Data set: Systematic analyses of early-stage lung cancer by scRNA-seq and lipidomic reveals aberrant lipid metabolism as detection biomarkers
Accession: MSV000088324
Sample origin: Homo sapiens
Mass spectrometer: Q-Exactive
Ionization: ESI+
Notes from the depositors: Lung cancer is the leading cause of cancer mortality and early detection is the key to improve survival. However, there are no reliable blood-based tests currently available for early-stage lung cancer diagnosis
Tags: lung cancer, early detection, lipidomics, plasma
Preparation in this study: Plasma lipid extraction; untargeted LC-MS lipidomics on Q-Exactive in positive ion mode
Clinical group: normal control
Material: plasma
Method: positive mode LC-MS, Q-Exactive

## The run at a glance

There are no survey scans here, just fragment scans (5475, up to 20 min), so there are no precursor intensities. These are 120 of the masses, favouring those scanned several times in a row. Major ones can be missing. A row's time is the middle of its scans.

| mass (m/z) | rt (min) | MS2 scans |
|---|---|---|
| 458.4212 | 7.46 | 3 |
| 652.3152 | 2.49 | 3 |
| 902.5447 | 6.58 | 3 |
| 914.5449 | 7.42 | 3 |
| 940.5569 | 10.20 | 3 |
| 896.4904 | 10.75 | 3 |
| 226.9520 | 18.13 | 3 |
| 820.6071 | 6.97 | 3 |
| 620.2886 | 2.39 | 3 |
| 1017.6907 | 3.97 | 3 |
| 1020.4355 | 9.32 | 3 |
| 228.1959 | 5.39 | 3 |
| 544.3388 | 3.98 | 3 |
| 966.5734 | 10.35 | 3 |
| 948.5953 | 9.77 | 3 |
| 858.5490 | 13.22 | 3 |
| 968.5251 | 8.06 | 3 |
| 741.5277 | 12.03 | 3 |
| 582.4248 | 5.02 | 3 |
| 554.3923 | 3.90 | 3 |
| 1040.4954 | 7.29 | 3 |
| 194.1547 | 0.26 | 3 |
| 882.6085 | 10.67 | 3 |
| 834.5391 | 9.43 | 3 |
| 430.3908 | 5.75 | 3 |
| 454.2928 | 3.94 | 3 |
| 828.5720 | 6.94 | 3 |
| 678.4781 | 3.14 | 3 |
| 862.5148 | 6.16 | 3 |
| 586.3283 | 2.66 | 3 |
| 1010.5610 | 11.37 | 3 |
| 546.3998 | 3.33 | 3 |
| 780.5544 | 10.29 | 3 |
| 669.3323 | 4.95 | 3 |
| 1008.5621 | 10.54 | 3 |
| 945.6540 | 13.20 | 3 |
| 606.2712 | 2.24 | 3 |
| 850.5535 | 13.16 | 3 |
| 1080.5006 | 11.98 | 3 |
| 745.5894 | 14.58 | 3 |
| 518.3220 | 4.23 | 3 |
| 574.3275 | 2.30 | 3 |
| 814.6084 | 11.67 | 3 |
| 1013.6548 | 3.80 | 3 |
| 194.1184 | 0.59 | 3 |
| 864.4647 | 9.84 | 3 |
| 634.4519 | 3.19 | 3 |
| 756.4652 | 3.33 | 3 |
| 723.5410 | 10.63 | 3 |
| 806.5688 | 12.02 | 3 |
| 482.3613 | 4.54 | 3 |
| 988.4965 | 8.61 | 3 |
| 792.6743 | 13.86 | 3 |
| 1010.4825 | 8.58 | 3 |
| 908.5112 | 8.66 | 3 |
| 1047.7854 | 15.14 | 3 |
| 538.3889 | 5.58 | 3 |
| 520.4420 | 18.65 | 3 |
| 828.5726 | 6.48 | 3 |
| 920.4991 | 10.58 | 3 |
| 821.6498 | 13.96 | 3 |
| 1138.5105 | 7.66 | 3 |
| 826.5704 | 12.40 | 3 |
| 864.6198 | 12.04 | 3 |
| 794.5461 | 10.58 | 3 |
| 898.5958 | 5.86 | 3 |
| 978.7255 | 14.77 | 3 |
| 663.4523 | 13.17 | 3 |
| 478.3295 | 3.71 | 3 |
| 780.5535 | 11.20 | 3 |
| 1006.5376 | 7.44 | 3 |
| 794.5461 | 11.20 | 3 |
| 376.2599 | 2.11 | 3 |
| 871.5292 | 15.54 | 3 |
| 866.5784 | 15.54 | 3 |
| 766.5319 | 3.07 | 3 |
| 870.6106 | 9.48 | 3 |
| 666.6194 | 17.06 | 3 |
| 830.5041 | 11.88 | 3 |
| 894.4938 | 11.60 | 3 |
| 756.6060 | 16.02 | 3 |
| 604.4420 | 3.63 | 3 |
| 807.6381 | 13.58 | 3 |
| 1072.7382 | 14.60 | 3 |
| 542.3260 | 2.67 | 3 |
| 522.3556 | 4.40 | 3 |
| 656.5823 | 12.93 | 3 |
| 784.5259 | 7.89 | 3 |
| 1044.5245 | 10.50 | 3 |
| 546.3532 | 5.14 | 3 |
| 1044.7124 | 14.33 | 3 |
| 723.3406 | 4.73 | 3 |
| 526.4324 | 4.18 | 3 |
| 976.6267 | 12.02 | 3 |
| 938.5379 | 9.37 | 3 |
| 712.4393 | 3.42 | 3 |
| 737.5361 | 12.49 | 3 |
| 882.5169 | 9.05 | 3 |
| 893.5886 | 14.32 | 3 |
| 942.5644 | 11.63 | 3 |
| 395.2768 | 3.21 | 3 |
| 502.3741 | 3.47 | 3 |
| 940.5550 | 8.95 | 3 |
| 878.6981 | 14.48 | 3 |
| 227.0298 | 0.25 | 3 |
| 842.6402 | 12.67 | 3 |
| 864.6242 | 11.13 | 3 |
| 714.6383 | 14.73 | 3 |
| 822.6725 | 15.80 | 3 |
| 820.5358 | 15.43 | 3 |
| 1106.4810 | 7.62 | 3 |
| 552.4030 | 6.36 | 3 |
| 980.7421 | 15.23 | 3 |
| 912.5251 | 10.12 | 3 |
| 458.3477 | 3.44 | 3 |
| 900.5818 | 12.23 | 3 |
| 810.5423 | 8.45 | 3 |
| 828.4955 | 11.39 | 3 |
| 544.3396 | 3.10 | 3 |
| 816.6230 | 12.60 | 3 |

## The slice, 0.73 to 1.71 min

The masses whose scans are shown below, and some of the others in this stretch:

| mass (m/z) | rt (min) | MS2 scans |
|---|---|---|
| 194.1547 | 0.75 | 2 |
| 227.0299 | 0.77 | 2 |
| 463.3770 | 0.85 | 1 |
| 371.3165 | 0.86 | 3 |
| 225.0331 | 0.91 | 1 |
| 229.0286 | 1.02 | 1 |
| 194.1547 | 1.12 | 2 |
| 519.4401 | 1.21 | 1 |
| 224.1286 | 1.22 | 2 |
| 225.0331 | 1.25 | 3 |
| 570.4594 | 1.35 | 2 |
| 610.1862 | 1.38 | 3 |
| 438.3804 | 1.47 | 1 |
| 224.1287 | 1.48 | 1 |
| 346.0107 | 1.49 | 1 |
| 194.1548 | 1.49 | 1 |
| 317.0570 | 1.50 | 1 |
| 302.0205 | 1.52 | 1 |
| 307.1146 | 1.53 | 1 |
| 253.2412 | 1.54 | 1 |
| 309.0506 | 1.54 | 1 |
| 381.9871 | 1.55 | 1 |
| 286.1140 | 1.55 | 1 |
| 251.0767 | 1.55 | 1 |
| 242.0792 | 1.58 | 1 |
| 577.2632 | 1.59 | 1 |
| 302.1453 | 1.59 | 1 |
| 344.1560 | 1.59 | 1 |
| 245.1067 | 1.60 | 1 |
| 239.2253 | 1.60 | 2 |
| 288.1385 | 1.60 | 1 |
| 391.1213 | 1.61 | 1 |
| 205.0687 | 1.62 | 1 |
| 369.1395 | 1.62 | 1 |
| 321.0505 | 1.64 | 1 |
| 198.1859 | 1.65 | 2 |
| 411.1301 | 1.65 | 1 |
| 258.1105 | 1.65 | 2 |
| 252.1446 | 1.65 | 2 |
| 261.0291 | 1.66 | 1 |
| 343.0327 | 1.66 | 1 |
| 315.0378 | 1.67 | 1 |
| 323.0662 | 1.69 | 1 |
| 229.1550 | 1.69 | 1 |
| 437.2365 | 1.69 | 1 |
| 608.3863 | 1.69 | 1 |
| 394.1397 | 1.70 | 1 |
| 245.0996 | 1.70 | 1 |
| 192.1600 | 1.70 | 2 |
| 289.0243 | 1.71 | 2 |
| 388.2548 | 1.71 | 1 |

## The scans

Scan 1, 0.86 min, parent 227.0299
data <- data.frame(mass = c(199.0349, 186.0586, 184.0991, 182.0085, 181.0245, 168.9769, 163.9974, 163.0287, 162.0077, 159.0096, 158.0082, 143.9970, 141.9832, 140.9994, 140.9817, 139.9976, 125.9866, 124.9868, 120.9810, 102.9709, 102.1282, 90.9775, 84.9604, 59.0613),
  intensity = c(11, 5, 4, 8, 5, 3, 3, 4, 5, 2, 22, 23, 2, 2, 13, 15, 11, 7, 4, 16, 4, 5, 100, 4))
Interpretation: Likely calcium adduct ion: CaC2H11N4O6+. Estimated probability 0.54.

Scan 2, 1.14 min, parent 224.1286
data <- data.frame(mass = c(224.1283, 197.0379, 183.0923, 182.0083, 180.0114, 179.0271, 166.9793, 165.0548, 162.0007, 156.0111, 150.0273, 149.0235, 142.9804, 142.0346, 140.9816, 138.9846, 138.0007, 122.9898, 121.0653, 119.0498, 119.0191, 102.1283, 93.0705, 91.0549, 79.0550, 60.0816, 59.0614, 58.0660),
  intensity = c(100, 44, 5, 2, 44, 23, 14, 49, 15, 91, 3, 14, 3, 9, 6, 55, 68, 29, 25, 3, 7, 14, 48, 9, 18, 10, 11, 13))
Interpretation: Tentative composition C12H18NO3+. Much of the strong signal is not assigned to this ion.

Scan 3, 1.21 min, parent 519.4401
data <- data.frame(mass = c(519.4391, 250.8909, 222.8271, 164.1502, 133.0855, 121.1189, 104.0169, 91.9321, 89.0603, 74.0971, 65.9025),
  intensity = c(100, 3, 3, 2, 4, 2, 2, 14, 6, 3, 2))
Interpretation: Ion formula C31H60NaO4+; adduct and structure open. This ion alone may not settle the call.

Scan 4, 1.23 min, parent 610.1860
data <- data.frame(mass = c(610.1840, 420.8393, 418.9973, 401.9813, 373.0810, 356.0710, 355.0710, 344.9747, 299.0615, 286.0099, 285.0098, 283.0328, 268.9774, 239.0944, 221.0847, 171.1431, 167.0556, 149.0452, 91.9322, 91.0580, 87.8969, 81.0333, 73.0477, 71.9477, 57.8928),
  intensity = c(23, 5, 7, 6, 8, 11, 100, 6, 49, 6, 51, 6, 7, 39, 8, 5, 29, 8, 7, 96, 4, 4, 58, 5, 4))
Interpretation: Likely siloxane background ion. Estimated probability 0.95.

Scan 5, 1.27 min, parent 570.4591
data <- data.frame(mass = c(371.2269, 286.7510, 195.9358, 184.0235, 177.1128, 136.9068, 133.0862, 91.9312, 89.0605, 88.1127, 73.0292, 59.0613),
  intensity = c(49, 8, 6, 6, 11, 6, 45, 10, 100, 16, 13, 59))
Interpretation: Tentative composition C29H64NO9+. Estimated probability 0.60.
Peaks: 177.1128: C8H17O4+; 133.0862: C6H13O3+; 89.0605: C4H9O2+; 73.0292: C3H5O2+
Structure candidates for C29H60O9 [M+NH4]+, most likely first: CCCCCCCCCCCC(C)OCCOCCOCCOCCOCCOCCOCCOCCO: 17%; CCCCCCCCCCCCCOCCOCCOCCOCCOCCOCCOCCOCCO: 15%; something else: 68%

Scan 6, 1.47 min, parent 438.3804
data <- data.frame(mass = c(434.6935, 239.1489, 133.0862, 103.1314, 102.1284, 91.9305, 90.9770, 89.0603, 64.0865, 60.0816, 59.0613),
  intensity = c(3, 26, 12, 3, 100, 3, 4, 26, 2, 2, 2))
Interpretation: Tentative composition C23H52NO6+. Estimated probability 0.76. Likely class: Organooxygen compounds.
Peaks: 239.1489: C10H23O6+ (loss of C13H29N)

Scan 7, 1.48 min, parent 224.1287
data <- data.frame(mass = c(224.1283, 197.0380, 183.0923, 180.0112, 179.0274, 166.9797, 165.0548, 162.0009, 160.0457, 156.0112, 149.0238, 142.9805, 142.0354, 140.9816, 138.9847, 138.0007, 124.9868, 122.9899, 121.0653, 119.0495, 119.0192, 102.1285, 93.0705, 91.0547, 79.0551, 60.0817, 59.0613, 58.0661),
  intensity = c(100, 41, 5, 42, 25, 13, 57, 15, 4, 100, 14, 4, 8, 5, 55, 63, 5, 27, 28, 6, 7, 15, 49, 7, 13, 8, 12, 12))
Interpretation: Tentative composition C12H18NO3+. Much of the strong signal is not assigned to this ion.

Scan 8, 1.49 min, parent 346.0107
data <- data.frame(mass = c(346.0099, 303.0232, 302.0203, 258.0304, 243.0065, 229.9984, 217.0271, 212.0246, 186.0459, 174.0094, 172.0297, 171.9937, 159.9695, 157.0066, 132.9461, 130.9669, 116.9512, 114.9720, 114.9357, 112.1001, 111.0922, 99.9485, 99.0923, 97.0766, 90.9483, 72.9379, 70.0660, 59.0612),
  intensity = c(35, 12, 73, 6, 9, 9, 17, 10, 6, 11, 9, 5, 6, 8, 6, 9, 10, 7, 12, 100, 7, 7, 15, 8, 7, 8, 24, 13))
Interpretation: Fragments with one fitting formula: 111.0922 C6H11N2+, 99.0923 C5H11N2+, 97.0766 C5H9N2+, 70.0660 C4H8N+, 59.0612 C2H7N2+.

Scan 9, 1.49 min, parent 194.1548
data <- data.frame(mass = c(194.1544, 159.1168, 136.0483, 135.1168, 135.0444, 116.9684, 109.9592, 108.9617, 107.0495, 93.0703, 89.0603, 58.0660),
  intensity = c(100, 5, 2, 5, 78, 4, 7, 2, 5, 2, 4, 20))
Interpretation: Tentative composition C12H20NO+. A better scan would help confirm this.

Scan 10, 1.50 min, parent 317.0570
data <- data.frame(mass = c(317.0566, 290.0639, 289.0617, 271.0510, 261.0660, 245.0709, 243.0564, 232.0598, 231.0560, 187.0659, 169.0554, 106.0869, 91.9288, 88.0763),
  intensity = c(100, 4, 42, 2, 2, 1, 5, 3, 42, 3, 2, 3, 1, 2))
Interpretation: Mass differences fit C2H2O3 to 243.0564. Fragments with one fitting formula: 106.0869 C4H12NO2+.

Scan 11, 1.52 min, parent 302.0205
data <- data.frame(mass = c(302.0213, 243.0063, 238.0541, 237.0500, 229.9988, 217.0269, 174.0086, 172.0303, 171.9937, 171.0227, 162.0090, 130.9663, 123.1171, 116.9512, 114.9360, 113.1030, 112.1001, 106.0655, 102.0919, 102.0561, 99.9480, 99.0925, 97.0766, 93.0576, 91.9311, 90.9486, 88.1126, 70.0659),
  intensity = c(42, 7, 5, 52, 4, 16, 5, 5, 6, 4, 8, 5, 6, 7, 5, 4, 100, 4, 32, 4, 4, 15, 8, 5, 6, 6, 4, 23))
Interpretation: Fragments with one fitting formula: 99.0925 C5H11N2+, 97.0766 C5H9N2+, 70.0659 C4H8N+.

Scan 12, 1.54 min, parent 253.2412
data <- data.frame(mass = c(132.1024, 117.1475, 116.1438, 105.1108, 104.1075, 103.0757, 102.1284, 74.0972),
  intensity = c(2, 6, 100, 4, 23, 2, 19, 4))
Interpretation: Fragments with one fitting formula: 102.1284 C6H16N+.

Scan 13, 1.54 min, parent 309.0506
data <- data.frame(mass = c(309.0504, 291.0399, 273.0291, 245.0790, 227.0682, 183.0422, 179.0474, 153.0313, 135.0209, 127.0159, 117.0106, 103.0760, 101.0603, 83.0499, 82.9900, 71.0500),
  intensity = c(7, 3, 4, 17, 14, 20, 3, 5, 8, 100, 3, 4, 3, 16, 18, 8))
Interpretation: Tentative composition C7H19O9P2+. Estimated probability 0.58.
Peaks: 309.0504: precursor; 227.0682: C7H16O6P+ (loss of H3O3P); 183.0422: C5H12O5P+ (loss of C2H7O4P); 153.0313: C4H10O4P+ (loss of C3H9O5P); 135.0209: C4H8O3P+; 127.0159: C2H8O4P+ (loss of C5H11O5P); 103.0760: C5H11O2+; 83.0499: C5H7O+; 82.9900: H4O3P+; 71.0500: C4H7O+
Structure candidates for C7H18O9P2 [M+H]+, most likely first: COP(=O)(OC)OCC(CO)(CO)COP(O)O (in silico): 14%; something else: 86%

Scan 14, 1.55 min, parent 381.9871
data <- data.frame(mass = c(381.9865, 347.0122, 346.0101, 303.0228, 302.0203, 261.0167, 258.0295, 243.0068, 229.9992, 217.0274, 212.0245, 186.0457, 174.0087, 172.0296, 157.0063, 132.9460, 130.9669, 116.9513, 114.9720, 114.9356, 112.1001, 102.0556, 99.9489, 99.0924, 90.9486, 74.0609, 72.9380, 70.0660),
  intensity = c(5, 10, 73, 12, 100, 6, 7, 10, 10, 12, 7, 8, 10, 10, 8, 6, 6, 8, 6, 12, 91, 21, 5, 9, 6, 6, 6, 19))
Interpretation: Likely iron adduct ion: FeC13H12NO9+. Estimated probability 0.62.

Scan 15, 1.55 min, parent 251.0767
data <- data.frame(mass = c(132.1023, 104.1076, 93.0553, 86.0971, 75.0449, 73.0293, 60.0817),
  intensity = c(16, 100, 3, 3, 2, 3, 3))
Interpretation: Tentative composition C9H15O8+. A better scan would help confirm this. Much of the strong signal is not assigned to this ion.

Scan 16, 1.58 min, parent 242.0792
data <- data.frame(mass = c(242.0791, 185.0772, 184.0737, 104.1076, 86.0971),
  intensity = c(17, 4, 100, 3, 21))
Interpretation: Tentative composition C7H17NO6P+. Estimated probability 0.75.
Peaks: 242.0791: precursor; 86.0971: C5H12N+ (loss of C2H5O6P)
Structure candidates for C7H17NO6P [M+H]+, most likely first: C[N+](C)(C)CCOP(=O)(O)OCC(=O)O: 38%; something else: 62%

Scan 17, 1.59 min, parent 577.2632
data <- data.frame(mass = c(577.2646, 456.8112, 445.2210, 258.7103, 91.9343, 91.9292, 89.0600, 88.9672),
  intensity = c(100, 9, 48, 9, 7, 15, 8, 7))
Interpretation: Mass differences fit C5H8O4 to 445.2210. Fragments with one fitting formula: 89.0600 C4H9O2+.

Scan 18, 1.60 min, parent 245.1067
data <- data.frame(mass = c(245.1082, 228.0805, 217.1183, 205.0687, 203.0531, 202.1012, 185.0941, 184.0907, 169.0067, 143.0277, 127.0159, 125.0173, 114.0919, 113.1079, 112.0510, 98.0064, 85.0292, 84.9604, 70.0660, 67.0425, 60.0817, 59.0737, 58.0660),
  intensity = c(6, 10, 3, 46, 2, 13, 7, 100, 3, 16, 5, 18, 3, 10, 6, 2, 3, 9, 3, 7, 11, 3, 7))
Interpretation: Tentative composition C9H17N4O2S+. Estimated probability 0.76.
Peaks: 245.1082: precursor; 228.0805: C9H14N3O2S+ (loss of NH3); 202.1012: C8H16N3OS+ (loss of HNCO); 184.0907: C8H14N3S+ (loss of CH3NO2); 143.0277: C5H7N2OS+ (loss of C4H10N2O); 125.0173: C5H5N2S+ (loss of C4H12N2O2); 113.1079: C6H13N2+ (loss of C3H4N2O2S); 112.0510: C4H6N3O+ (loss of C5H11NOS); 60.0817: C3H10N+ (loss of C6H7N3O2S); 58.0660: C3H8N+ (loss of C6H9N3O2S)

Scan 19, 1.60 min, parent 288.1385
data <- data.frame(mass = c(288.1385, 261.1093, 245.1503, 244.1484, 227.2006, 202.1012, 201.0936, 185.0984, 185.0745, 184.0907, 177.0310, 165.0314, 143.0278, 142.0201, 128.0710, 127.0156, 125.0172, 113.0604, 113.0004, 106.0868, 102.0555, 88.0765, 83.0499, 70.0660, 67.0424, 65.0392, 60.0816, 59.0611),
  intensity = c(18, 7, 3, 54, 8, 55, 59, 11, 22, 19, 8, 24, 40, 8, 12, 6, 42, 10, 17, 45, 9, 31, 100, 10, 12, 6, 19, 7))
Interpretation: Fragments with one fitting formula: 106.0868 C4H12NO2+, 102.0555 C4H8NO2+, 88.0765 C4H10NO+, 70.0660 C4H8N+, 65.0392 C5H5+, 60.0816 C3H10N+, 59.0611 C2H7N2+.

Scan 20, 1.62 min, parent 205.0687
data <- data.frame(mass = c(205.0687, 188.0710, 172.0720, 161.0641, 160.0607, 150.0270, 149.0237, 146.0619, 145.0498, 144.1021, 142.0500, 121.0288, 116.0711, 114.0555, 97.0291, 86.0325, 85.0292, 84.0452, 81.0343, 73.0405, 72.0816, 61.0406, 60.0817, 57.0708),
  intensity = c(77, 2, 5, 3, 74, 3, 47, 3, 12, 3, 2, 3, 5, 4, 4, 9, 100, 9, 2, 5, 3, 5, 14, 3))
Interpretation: Ion formula C6H14NaO6+; adduct and structure open. A better scan would help confirm this.

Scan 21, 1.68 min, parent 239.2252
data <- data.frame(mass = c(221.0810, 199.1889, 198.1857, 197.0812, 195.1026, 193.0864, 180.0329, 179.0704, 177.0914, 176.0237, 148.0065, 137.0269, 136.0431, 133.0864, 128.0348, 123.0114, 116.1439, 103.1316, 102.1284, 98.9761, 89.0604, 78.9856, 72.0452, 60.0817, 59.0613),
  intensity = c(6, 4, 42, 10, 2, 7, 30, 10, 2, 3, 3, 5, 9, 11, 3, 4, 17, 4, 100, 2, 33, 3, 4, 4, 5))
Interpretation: Fragments with one fitting formula: 116.1439 C7H18N+, 102.1284 C6H16N+, 59.0613 C2H7N2+.

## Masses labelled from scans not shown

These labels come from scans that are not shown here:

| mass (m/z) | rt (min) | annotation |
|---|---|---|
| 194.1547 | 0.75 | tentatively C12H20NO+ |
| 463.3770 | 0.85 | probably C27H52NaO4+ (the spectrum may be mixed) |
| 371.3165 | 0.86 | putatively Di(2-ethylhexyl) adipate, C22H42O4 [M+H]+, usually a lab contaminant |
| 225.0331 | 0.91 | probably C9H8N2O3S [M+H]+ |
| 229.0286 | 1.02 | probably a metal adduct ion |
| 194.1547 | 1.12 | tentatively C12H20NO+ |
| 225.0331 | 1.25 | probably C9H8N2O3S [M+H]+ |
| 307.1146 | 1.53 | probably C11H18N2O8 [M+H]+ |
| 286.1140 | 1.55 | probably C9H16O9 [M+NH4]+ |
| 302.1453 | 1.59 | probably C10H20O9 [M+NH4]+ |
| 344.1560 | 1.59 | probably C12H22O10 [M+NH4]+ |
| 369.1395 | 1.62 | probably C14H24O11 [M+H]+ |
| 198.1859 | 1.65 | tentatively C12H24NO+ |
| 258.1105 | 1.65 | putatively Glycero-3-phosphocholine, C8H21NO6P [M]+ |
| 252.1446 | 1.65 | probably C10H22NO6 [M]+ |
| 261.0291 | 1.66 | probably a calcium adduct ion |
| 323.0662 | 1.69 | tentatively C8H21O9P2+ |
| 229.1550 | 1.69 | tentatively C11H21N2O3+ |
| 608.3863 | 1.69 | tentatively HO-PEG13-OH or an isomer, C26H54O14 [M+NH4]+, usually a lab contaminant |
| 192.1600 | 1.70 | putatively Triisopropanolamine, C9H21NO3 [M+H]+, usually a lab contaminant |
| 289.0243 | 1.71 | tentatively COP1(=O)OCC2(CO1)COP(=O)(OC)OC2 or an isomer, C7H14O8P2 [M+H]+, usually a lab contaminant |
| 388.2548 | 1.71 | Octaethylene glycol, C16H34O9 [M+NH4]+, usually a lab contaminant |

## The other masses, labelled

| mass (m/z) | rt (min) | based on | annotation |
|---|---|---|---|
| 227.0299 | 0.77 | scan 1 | probably a calcium adduct ion |
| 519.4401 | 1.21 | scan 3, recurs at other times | probably C31H60NaO4+ (perhaps background, or a peak's tail) |
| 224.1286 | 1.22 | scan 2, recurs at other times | tentatively C12H18NO3+ (the spectrum may be mixed) (perhaps background, or a peak's tail) |
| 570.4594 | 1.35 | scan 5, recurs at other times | tentatively C29H64NO9+ (perhaps background, or a peak's tail) |
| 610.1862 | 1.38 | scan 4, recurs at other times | probably a siloxane background ion (perhaps background, or a peak's tail) |
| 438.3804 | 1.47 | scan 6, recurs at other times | tentatively C23H52NO6+ (perhaps background, or a peak's tail) |
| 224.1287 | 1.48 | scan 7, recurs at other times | tentatively C12H18NO3+ (the spectrum may be mixed) (perhaps background, or a peak's tail) |
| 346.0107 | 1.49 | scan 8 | unknown |
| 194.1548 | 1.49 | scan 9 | tentatively C12H20NO+ |
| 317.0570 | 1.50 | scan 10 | unknown |
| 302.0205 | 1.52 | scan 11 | unknown |
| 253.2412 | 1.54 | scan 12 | unknown |
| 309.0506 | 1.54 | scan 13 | tentatively C7H19O9P2+ |
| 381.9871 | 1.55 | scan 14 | probably an iron adduct ion |
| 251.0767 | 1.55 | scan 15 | tentatively C9H15O8+ (the spectrum may be mixed) |
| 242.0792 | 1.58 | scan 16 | tentatively C7H17NO6P+ |
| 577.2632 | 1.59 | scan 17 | unknown |
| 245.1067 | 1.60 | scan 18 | tentatively C9H17N4O2S+ |
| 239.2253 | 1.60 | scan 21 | unknown |
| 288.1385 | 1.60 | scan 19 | unknown |
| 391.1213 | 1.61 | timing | probably [M+Na]+ of the molecule that gives 369.1395 (C14H24O11) |
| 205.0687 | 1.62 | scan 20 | probably C6H14NaO6+ |
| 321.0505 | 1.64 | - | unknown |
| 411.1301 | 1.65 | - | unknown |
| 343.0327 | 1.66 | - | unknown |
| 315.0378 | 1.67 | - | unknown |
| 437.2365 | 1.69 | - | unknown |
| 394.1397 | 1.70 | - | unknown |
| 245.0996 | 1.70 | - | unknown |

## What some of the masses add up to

- At 1.62 min, 2 masses probably come from one molecule, C14H24O11: 369.1395 [M+H]+ and 391.1213 [M+Na]+.